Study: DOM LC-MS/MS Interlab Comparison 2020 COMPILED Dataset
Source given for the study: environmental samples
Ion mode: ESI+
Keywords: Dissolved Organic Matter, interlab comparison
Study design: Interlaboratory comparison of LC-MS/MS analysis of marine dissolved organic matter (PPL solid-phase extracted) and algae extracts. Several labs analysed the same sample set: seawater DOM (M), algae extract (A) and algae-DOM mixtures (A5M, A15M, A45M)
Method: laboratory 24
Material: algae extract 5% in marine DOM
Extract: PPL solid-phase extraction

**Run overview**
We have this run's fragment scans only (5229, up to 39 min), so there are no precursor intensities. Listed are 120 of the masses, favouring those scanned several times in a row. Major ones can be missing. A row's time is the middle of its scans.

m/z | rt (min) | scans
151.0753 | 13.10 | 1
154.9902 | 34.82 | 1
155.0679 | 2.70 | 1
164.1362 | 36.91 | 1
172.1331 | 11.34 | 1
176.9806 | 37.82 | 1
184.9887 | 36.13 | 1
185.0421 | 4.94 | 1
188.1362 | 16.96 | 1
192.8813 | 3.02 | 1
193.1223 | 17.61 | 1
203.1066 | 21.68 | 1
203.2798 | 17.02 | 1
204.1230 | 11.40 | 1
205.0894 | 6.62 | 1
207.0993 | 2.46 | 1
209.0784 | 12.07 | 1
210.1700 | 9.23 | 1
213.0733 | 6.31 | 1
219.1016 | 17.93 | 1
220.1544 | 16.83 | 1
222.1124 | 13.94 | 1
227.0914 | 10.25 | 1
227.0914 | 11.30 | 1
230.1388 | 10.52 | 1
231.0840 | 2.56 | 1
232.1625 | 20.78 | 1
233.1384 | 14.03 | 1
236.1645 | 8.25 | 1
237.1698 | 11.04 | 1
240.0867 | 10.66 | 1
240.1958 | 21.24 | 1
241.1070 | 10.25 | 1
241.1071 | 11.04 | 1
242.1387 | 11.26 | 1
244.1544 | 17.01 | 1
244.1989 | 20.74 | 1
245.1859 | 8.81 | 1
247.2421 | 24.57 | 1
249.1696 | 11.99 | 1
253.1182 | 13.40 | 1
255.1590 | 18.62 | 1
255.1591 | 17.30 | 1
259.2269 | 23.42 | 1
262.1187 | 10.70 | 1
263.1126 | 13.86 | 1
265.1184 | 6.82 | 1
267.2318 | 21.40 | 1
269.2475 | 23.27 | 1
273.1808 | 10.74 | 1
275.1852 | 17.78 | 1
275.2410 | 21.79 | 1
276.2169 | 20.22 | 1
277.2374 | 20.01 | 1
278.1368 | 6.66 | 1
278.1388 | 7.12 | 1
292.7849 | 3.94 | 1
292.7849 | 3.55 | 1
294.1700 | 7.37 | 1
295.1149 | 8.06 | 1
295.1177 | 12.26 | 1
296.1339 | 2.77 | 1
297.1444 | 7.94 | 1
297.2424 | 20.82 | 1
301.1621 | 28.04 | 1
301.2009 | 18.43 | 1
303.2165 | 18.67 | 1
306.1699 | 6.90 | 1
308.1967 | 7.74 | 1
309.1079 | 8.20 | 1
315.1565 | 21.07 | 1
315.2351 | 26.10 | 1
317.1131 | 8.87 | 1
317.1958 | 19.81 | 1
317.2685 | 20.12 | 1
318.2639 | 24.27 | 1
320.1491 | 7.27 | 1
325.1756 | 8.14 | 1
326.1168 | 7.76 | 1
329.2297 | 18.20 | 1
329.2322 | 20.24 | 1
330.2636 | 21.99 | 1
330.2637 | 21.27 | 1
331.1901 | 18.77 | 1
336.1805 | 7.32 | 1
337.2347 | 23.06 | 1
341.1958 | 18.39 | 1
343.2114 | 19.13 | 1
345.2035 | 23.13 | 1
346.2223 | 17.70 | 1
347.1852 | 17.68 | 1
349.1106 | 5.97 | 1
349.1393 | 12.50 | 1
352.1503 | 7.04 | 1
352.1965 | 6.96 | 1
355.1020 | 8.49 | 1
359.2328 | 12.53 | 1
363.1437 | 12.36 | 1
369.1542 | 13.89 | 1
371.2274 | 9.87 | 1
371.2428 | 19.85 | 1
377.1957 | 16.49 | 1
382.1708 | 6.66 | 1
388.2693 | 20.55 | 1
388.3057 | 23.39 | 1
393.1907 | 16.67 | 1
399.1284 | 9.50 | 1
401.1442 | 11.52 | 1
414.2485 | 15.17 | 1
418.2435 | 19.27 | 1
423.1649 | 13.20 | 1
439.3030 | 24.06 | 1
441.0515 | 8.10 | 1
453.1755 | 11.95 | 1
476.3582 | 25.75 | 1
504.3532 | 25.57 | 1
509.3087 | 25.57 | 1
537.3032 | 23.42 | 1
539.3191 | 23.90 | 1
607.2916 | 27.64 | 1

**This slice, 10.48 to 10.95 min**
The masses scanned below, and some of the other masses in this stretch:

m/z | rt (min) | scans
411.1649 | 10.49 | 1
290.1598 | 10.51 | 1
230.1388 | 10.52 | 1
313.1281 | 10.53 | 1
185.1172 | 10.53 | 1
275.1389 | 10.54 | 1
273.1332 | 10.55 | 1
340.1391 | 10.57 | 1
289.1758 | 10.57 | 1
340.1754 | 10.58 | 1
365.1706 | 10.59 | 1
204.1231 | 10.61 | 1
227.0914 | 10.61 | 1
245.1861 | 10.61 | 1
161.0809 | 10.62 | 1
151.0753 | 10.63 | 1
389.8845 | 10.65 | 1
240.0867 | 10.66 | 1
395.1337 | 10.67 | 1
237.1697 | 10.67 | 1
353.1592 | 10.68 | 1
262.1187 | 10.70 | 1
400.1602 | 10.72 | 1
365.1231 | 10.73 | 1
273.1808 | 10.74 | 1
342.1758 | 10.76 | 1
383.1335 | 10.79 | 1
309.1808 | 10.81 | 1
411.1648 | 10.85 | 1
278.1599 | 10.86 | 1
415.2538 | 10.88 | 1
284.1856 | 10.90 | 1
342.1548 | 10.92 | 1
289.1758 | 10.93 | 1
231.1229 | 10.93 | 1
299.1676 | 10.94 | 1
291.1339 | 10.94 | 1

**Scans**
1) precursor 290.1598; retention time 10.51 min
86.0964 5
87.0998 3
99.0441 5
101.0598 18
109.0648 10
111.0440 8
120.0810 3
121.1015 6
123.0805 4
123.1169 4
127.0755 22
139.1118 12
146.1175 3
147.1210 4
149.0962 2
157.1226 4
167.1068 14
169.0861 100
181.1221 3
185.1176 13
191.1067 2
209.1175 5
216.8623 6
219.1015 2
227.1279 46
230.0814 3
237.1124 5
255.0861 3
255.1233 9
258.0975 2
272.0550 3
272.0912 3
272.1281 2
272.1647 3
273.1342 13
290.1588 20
The ion is C13H24NO6+.
Peaks: m/z 99.0441 C5H7O2+ | m/z 101.0598 C5H9O2+ | m/z 109.0648 C7H9O+ | m/z 111.0440 C6H7O2+ | m/z 121.1015 C9H13+ | m/z 123.0805 C8H11O+ | m/z 127.0755 C7H11O2+ | m/z 139.1118 C9H15O+ | m/z 157.1226 C9H17O2+ | m/z 167.1068 C10H15O2+ | m/z 169.0861 C9H13O3+ | m/z 185.1176 C10H17O3+ | m/z 209.1175 C12H17O3+ | m/z 227.1279 C12H19O4+ | m/z 237.1124 C13H17O4+ | m/z 255.1233 C13H19O5+ | m/z 273.1342 C13H21O6+ | m/z 290.1588 precursor

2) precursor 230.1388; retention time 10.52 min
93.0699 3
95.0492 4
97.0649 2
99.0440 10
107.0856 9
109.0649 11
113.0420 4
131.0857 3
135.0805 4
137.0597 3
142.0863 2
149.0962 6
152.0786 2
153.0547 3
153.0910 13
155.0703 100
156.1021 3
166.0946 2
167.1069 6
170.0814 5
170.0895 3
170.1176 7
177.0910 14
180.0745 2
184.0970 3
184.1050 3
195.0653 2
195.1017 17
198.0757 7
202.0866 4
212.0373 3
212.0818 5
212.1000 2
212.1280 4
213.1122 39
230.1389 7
The ion is C11H20NO4+.
Peaks: m/z 95.0492 C6H7O+ | m/z 99.0440 C5H7O2+ | m/z 107.0856 C8H11+ | m/z 109.0649 C7H9O+ | m/z 135.0805 C9H11O+ | m/z 149.0962 C10H13O+ | m/z 153.0910 C9H13O2+ | m/z 155.0703 C8H11O3+ | m/z 167.1069 C10H15O2+ | m/z 170.0814 C8H12NO3+ | m/z 170.1176 C9H16NO2+ | m/z 177.0910 C11H13O2+ | m/z 195.1017 C11H15O3+ | m/z 212.1280 C11H18NO3+ | m/z 213.1122 C11H17O4+ | m/z 230.1389 precursor

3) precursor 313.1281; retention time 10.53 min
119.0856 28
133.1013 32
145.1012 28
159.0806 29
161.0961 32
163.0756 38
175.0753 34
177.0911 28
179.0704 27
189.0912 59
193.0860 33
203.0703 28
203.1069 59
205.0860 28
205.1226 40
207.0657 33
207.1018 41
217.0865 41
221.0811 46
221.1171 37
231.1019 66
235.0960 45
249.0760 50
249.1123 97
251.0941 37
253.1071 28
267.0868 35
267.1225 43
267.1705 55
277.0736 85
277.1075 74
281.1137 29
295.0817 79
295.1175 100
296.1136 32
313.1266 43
Ion C15H21O7+, likely [M+H]+ of C15H20O7; structure open.
Peaks: m/z 119.0856 C9H11+ | m/z 133.1013 C10H13+ | m/z 145.1012 C11H13+ | m/z 159.0806 C11H11O+ | m/z 161.0961 C11H13O+ | m/z 163.0756 C10H11O2+ | m/z 175.0753 C11H11O2+ | m/z 177.0911 C11H13O2+ | m/z 179.0704 C10H11O3+ | m/z 189.0912 C12H13O2+ | m/z 193.0860 C11H13O3+ | m/z 203.0703 C12H11O3+ | m/z 203.1069 C13H15O2+ | m/z 205.0860 C12H13O3+ | m/z 205.1226 C13H17O2+ | m/z 207.0657 C11H11O4+ | m/z 207.1018 C12H15O3+ | m/z 217.0865 C13H13O3+ | m/z 221.0811 C12H13O4+ | m/z 221.1171 C13H17O3+ | m/z 231.1019 C14H15O3+ | m/z 235.0960 C13H15O4+ | m/z 249.0760 C13H13O5+ | m/z 249.1123 C14H17O4+ | m/z 253.1071 C13H17O5+ | m/z 267.0868 C13H15O6+ | m/z 267.1225 C14H19O5+ | m/z 277.1075 C15H17O5+ | m/z 295.1175 C15H19O6+ | m/z 313.1266 precursor

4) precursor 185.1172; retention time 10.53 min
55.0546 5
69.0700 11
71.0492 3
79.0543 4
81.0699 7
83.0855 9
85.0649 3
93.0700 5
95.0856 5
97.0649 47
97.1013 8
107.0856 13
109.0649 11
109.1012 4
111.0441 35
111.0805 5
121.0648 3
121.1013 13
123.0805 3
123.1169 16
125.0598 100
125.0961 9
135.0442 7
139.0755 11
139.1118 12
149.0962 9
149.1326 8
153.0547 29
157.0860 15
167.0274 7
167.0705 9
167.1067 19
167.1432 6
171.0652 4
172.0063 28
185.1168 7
Ion C10H17O3+, likely [M+H]+ of C10H16O3; structure open.
Peaks: m/z 55.0546 C4H7+ | m/z 69.0700 C5H9+ | m/z 79.0543 C6H7+ | m/z 81.0699 C6H9+ | m/z 83.0855 C6H11+ | m/z 93.0700 C7H9+ | m/z 95.0856 C7H11+ | m/z 97.0649 C6H9O+ | m/z 97.1013 C7H13+ | m/z 107.0856 C8H11+ | m/z 109.0649 C7H9O+ | m/z 111.0441 C6H7O2+ | m/z 111.0805 C7H11O+ | m/z 121.1013 C9H13+ | m/z 123.1169 C9H15+ | m/z 125.0598 C7H9O2+ | m/z 125.0961 C8H13O+ | m/z 139.0755 C8H11O2+ | m/z 139.1118 C9H15O+ | m/z 149.0962 C10H13O+ | m/z 157.0860 C8H13O3+ | m/z 167.1067 C10H15O2+ | m/z 185.1168 precursor

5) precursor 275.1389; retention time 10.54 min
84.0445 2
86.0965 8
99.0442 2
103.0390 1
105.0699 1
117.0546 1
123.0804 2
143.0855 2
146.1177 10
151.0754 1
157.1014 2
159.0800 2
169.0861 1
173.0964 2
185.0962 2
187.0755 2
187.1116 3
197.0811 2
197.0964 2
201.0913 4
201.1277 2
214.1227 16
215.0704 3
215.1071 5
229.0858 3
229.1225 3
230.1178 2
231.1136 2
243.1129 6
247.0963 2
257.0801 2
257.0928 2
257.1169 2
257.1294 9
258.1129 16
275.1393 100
The ion is C15H19N2O3+.
Peaks: m/z 84.0445 C4H6NO+ | m/z 86.0965 C5H12N+ | m/z 99.0442 C5H7O2+ | m/z 103.0390 C4H7O3+ | m/z 105.0699 C8H9+ | m/z 117.0546 C5H9O3+ | m/z 123.0804 C8H11O+ | m/z 143.0855 C11H11+ | m/z 151.0754 C9H11O2+ | m/z 157.1014 C12H13+ | m/z 159.0800 C11H11O+ | m/z 169.0861 C9H13O3+ | m/z 173.0964 C12H13O+ | m/z 185.0962 C13H13O+ | m/z 187.0755 C12H11O2+ | m/z 187.1116 C13H15O+ | m/z 197.0964 C14H13O+ | m/z 201.0913 C13H13O2+ | m/z 201.1277 C14H17O+ | m/z 214.1227 C14H16NO+ | m/z 215.0704 C13H11O3+ | m/z 215.1071 C14H15O2+ | m/z 229.0858 C14H13O3+ | m/z 230.1178 C14H16NO2+ | m/z 231.1136 C13H15N2O2+ | m/z 243.1129 C14H15N2O2+ | m/z 257.1294 C15H17N2O2+ | m/z 258.1129 C15H16NO3+ | m/z 275.1393 precursor

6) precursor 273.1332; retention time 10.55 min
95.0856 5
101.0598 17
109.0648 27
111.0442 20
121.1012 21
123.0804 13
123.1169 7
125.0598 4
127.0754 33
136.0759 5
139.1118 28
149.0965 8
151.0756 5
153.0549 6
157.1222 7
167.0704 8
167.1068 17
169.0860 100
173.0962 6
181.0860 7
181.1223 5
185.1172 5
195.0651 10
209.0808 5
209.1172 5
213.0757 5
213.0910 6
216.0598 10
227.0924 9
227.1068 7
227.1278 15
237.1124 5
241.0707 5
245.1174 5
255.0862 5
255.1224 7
Ion C13H21O6+, likely [M+H]+ of C13H20O6; structure open.
Peaks: m/z 95.0856 C7H11+ | m/z 101.0598 C5H9O2+ | m/z 109.0648 C7H9O+ | m/z 111.0442 C6H7O2+ | m/z 121.1012 C9H13+ | m/z 123.0804 C8H11O+ | m/z 123.1169 C9H15+ | m/z 125.0598 C7H9O2+ | m/z 127.0754 C7H11O2+ | m/z 139.1118 C9H15O+ | m/z 149.0965 C10H13O+ | m/z 151.0756 C9H11O2+ | m/z 153.0549 C8H9O3+ | m/z 157.1222 C9H17O2+ | m/z 167.0704 C9H11O3+ | m/z 167.1068 C10H15O2+ | m/z 169.0860 C9H13O3+ | m/z 173.0962 C12H13O+ | m/z 181.0860 C10H13O3+ | m/z 181.1223 C11H17O2+ | m/z 185.1172 C10H17O3+ | m/z 195.0651 C10H11O4+ | m/z 209.0808 C11H13O4+ | m/z 209.1172 C12H17O3+ | m/z 213.0757 C10H13O5+ | m/z 227.0924 C11H15O5+ | m/z 227.1278 C12H19O4+ | m/z 237.1124 C13H17O4+ | m/z 255.1224 C13H19O5+

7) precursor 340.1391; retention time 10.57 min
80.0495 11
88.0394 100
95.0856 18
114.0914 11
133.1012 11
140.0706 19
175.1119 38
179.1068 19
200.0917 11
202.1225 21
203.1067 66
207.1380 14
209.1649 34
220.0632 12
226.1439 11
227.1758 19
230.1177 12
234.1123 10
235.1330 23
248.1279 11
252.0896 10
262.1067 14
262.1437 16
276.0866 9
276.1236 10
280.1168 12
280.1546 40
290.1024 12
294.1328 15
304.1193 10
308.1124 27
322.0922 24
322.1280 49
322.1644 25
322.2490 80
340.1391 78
The ion is C16H22NO7+.
Peaks: m/z 80.0495 C5H6N+ | m/z 88.0394 C3H6NO2+ | m/z 95.0856 C7H11+ | m/z 114.0914 C6H12NO+ | m/z 133.1012 C10H13+ | m/z 140.0706 C7H10NO2+ | m/z 175.1119 C12H15O+ | m/z 179.1068 C11H15O2+ | m/z 200.0917 C9H14NO4+ | m/z 202.1225 C13H16NO+ | m/z 203.1067 C13H15O2+ | m/z 207.1380 C13H19O2+ | m/z 226.1439 C12H20NO3+ | m/z 230.1177 C14H16NO2+ | m/z 234.1123 C13H16NO3+ | m/z 235.1330 C14H19O3+ | m/z 248.1279 C14H18NO3+ | m/z 262.1067 C14H16NO4+ | m/z 262.1437 C15H20NO3+ | m/z 276.0866 C14H14NO5+ | m/z 276.1236 C15H18NO4+ | m/z 290.1024 C15H16NO5+ | m/z 308.1124 C15H18NO6+ | m/z 322.1280 C16H20NO6+ | m/z 340.1391 precursor

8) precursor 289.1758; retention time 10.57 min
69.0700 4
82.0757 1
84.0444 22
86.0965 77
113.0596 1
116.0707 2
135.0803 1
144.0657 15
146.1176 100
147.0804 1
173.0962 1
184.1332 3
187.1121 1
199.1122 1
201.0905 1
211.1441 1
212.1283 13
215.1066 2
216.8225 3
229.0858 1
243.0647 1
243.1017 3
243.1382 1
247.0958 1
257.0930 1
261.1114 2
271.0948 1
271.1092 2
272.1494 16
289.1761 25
Ion C13H25N2O5+, likely [M+H]+ of C13H24N2O5; structure open.
Peaks: m/z 84.0444 C4H6NO+ | m/z 86.0965 C5H12N+ | m/z 144.0657 C6H10NO3+ | m/z 146.1176 C7H16NO2+ | m/z 212.1283 C11H18NO3+ | m/z 272.1494 C13H22NO5+ | m/z 289.1761 precursor
Ranked candidates for C13H24N2O5 [M+H]+: COC(=O)C(N)CCC(=O)NC(CC(C)C)C(=O)OC (in silico) 0.13 | none of these 0.87

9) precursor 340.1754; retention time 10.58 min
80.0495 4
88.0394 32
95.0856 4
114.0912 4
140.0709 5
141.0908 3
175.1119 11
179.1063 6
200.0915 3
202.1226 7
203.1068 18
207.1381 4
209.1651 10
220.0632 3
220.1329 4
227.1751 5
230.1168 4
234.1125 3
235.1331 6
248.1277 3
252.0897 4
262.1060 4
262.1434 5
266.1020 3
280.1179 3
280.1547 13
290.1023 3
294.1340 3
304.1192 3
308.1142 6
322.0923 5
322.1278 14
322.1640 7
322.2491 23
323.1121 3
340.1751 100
The ion is C17H26NO6+.
Peaks: m/z 80.0495 C5H6N+ | m/z 88.0394 C3H6NO2+ | m/z 95.0856 C7H11+ | m/z 114.0912 C6H12NO+ | m/z 140.0709 C7H10NO2+ | m/z 141.0908 C8H13O2+ | m/z 175.1119 C12H15O+ | m/z 179.1063 C11H15O2+ | m/z 200.0915 C9H14NO4+ | m/z 202.1226 C13H16NO+ | m/z 203.1068 C13H15O2+ | m/z 207.1381 C13H19O2+ | m/z 220.1329 C13H18NO2+ | m/z 230.1168 C14H16NO2+ | m/z 234.1125 C13H16NO3+ | m/z 235.1331 C14H19O3+ | m/z 248.1277 C14H18NO3+ | m/z 262.1434 C15H20NO3+ | m/z 266.1020 C13H16NO5+ | m/z 280.1179 C14H18NO5+ | m/z 280.1547 C15H22NO4+ | m/z 294.1340 C15H20NO5+ | m/z 340.1751 precursor

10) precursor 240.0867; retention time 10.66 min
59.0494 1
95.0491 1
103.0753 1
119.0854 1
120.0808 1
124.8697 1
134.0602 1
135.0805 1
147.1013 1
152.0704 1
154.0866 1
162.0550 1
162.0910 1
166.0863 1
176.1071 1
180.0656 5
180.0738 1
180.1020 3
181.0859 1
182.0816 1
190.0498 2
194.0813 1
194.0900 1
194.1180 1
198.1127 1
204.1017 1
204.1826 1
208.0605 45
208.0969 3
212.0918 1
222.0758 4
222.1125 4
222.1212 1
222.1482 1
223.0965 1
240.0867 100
Ion C11H14NO5+, likely [M+H]+ of C11H13NO5; structure open.
Peaks: m/z 180.0656 C9H10NO3+ | m/z 208.0605 C10H10NO4+ | m/z 222.0758 C11H12NO4+ | m/z 240.0867 precursor

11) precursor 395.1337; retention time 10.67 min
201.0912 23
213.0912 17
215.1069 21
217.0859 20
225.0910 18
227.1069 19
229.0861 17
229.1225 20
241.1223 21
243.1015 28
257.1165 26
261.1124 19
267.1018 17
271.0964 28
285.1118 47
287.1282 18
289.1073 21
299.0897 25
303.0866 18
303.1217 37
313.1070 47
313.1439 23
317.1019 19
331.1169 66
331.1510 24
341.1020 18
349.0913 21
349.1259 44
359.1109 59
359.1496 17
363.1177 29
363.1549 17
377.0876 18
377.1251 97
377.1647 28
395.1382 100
Mass differences fit C2H6O to 349.0913, 3 H2O to 341.1020, CH2O2 + H2O to 331.1169.

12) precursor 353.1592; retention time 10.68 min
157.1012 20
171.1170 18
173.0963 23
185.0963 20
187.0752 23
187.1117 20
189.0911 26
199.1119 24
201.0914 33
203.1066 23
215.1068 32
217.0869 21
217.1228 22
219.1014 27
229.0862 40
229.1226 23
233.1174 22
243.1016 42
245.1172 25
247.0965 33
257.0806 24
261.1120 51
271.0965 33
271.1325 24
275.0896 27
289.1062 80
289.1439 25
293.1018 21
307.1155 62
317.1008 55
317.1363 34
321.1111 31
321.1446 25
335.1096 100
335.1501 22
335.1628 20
Ion C18H25O7+, likely [M+H]+ of C18H24O7; structure open.
Peaks: m/z 157.1012 C12H13+ | m/z 171.1170 C13H15+ | m/z 173.0963 C12H13O+ | m/z 185.0963 C13H13O+ | m/z 187.0752 C12H11O2+ | m/z 187.1117 C13H15O+ | m/z 189.0911 C12H13O2+ | m/z 199.1119 C14H15O+ | m/z 201.0914 C13H13O2+ | m/z 203.1066 C13H15O2+ | m/z 215.1068 C14H15O2+ | m/z 217.0869 C13H13O3+ | m/z 217.1228 C14H17O2+ | m/z 219.1014 C13H15O3+ | m/z 229.1226 C15H17O2+ | m/z 233.1174 C14H17O3+ | m/z 243.1016 C15H15O3+ | m/z 245.1172 C15H17O3+ | m/z 247.0965 C14H15O4+ | m/z 257.0806 C15H13O4+ | m/z 261.1120 C15H17O4+ | m/z 271.0965 C16H15O4+ | m/z 271.1325 C17H19O3+ | m/z 289.1439 C17H21O4+ | m/z 293.1018 C15H17O6+ | m/z 335.1501 C18H23O6+

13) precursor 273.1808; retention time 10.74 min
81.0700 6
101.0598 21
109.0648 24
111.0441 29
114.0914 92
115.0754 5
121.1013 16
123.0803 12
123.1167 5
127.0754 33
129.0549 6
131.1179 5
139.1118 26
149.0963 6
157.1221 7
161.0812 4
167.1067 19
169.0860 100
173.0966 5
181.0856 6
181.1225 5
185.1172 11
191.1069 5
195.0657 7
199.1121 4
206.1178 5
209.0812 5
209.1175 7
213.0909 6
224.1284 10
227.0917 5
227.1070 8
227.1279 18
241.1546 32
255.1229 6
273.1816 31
Ion C13H25N2O4+, likely [M+H]+ of C13H24N2O4; structure open.
Peaks: m/z 81.0700 C6H9+ | m/z 101.0598 C5H9O2+ | m/z 109.0648 C7H9O+ | m/z 111.0441 C6H7O2+ | m/z 114.0914 C6H12NO+ | m/z 115.0754 C6H11O2+ | m/z 121.1013 C9H13+ | m/z 123.0803 C8H11O+ | m/z 123.1167 C9H15+ | m/z 127.0754 C7H11O2+ | m/z 129.0549 C6H9O3+ | m/z 131.1179 C6H15N2O+ | m/z 139.1118 C9H15O+ | m/z 149.0963 C10H13O+ | m/z 157.1221 C9H17O2+ | m/z 161.0812 C7H13O4+ | m/z 167.1067 C10H15O2+ | m/z 169.0860 C9H13O3+ | m/z 173.0966 C12H13O+ | m/z 181.0856 C10H13O3+ | m/z 181.1225 C11H17O2+ | m/z 185.1172 C10H17O3+ | m/z 191.1069 C12H15O2+ | m/z 206.1178 C12H16NO2+ | m/z 209.1175 C12H17O3+ | m/z 224.1284 C12H18NO3+ | m/z 227.1279 C12H19O4+ | m/z 241.1546 C12H21N2O3+ | m/z 273.1816 precursor

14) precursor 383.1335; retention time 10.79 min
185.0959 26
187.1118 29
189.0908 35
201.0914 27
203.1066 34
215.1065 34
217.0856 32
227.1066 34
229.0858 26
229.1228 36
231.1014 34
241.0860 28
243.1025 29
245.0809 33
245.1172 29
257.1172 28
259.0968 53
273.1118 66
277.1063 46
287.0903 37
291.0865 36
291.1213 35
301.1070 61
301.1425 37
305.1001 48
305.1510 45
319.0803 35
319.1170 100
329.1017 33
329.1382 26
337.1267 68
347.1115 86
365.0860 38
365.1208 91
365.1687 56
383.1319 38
Ion C18H23O9+, likely [M+H]+ of C18H22O9; structure open.
Peaks: m/z 185.0959 C13H13O+ | m/z 187.1118 C13H15O+ | m/z 189.0908 C12H13O2+ | m/z 201.0914 C13H13O2+ | m/z 203.1066 C13H15O2+ | m/z 215.1065 C14H15O2+ | m/z 217.0856 C13H13O3+ | m/z 227.1066 C15H15O2+ | m/z 229.0858 C14H13O3+ | m/z 229.1228 C15H17O2+ | m/z 231.1014 C14H15O3+ | m/z 241.0860 C15H13O3+ | m/z 243.1025 C15H15O3+ | m/z 245.0809 C14H13O4+ | m/z 245.1172 C15H17O3+ | m/z 257.1172 C16H17O3+ | m/z 259.0968 C15H15O4+ | m/z 273.1118 C16H17O4+ | m/z 277.1063 C15H17O5+ | m/z 291.0865 C15H15O6+ | m/z 301.1070 C17H17O5+ | m/z 319.1170 C17H19O6+ | m/z 329.1017 C18H17O6+ | m/z 383.1319 precursor

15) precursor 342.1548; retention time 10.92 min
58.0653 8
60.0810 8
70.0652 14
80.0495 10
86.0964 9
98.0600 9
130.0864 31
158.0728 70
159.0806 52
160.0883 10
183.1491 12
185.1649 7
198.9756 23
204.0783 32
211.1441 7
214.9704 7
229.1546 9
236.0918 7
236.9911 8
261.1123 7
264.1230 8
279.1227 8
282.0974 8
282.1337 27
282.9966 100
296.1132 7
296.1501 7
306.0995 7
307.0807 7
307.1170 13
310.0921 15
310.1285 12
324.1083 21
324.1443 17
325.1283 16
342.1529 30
Best ion formula, uncertain: C16H24NO7+. This ion alone may not settle the call.
Peaks: m/z 158.0728 C11H10O+• | m/z 159.0806 C11H11O+ | m/z 160.0883 C11H12O+• | m/z 204.0783 C12H12O3+• | m/z 236.0918 C12H14NO4+ | m/z 261.1123 C15H17O4+ | m/z 264.1230 C14H18NO4+ | m/z 279.1227 C15H19O5+ | m/z 282.0974 C13H16NO6+ | m/z 282.1337 C14H20NO5+ | m/z 296.1132 C14H18NO6+ | m/z 296.1501 C15H22NO5+ | m/z 307.1170 C16H19O6+ | m/z 310.1285 C15H20NO6+ | m/z 324.1443 C16H22NO6+ | m/z 325.1283 C16H21O7+ | m/z 342.1529 precursor

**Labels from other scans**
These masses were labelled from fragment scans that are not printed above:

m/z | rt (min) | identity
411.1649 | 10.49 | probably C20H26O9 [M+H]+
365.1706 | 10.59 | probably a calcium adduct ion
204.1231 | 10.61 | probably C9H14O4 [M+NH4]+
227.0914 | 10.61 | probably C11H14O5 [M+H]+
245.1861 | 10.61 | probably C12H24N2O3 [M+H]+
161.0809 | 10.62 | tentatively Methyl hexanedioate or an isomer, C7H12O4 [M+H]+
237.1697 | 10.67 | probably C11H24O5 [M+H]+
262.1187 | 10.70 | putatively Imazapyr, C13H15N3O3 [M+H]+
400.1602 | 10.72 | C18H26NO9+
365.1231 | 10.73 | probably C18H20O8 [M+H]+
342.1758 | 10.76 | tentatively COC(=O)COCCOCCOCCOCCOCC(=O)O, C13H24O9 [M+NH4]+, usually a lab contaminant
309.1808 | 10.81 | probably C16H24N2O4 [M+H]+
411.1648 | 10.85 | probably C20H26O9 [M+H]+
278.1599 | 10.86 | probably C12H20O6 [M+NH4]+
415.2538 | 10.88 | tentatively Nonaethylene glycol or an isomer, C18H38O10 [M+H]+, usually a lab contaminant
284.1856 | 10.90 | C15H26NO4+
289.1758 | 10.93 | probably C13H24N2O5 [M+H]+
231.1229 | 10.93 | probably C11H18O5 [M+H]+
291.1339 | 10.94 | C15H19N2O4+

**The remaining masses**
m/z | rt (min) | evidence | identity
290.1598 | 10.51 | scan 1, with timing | probably [M+NH4]+ of the molecule that gives 273.1332 (C13H20O6)
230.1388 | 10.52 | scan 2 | C11H20NO4+
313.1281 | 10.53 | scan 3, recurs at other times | probably C15H20O7 [M+H]+ (perhaps background, or a peak's tail)
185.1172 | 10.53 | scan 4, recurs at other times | probably C10H16O3 [M+H]+ (perhaps background, or a peak's tail)
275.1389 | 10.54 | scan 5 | C15H19N2O3+
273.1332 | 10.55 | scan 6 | probably C13H20O6 [M+H]+
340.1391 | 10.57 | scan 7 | C16H22NO7+
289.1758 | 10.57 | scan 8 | probably C13H24N2O5 [M+H]+
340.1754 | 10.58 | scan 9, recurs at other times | C17H26NO6+ (perhaps background, or a peak's tail)
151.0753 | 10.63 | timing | probably [M+H-2H2O]+ of the molecule that gives 204.1231 (C9H14O4)
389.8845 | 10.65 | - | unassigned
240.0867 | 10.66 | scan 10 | probably C11H13NO5 [M+H]+
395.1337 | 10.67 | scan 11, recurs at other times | unassigned (perhaps background, or a peak's tail)
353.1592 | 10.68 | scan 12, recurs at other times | probably C18H24O7 [M+H]+ (perhaps background, or a peak's tail)
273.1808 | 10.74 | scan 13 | probably C13H24N2O4 [M+H]+
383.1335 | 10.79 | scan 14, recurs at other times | probably C18H22O9 [M+H]+ (perhaps background, or a peak's tail)
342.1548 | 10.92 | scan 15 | tentatively C16H24NO7+
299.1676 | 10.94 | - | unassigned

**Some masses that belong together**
- At 10.55 min, 2 masses probably come from one molecule, C13H20O6: 273.1332 [M+H]+ and 290.1598 [M+NH4]+.
- At 10.61 min, 2 masses probably come from one molecule, C9H14O4: 204.1231 [M+NH4]+ and 151.0753 [M+H-2H2O]+.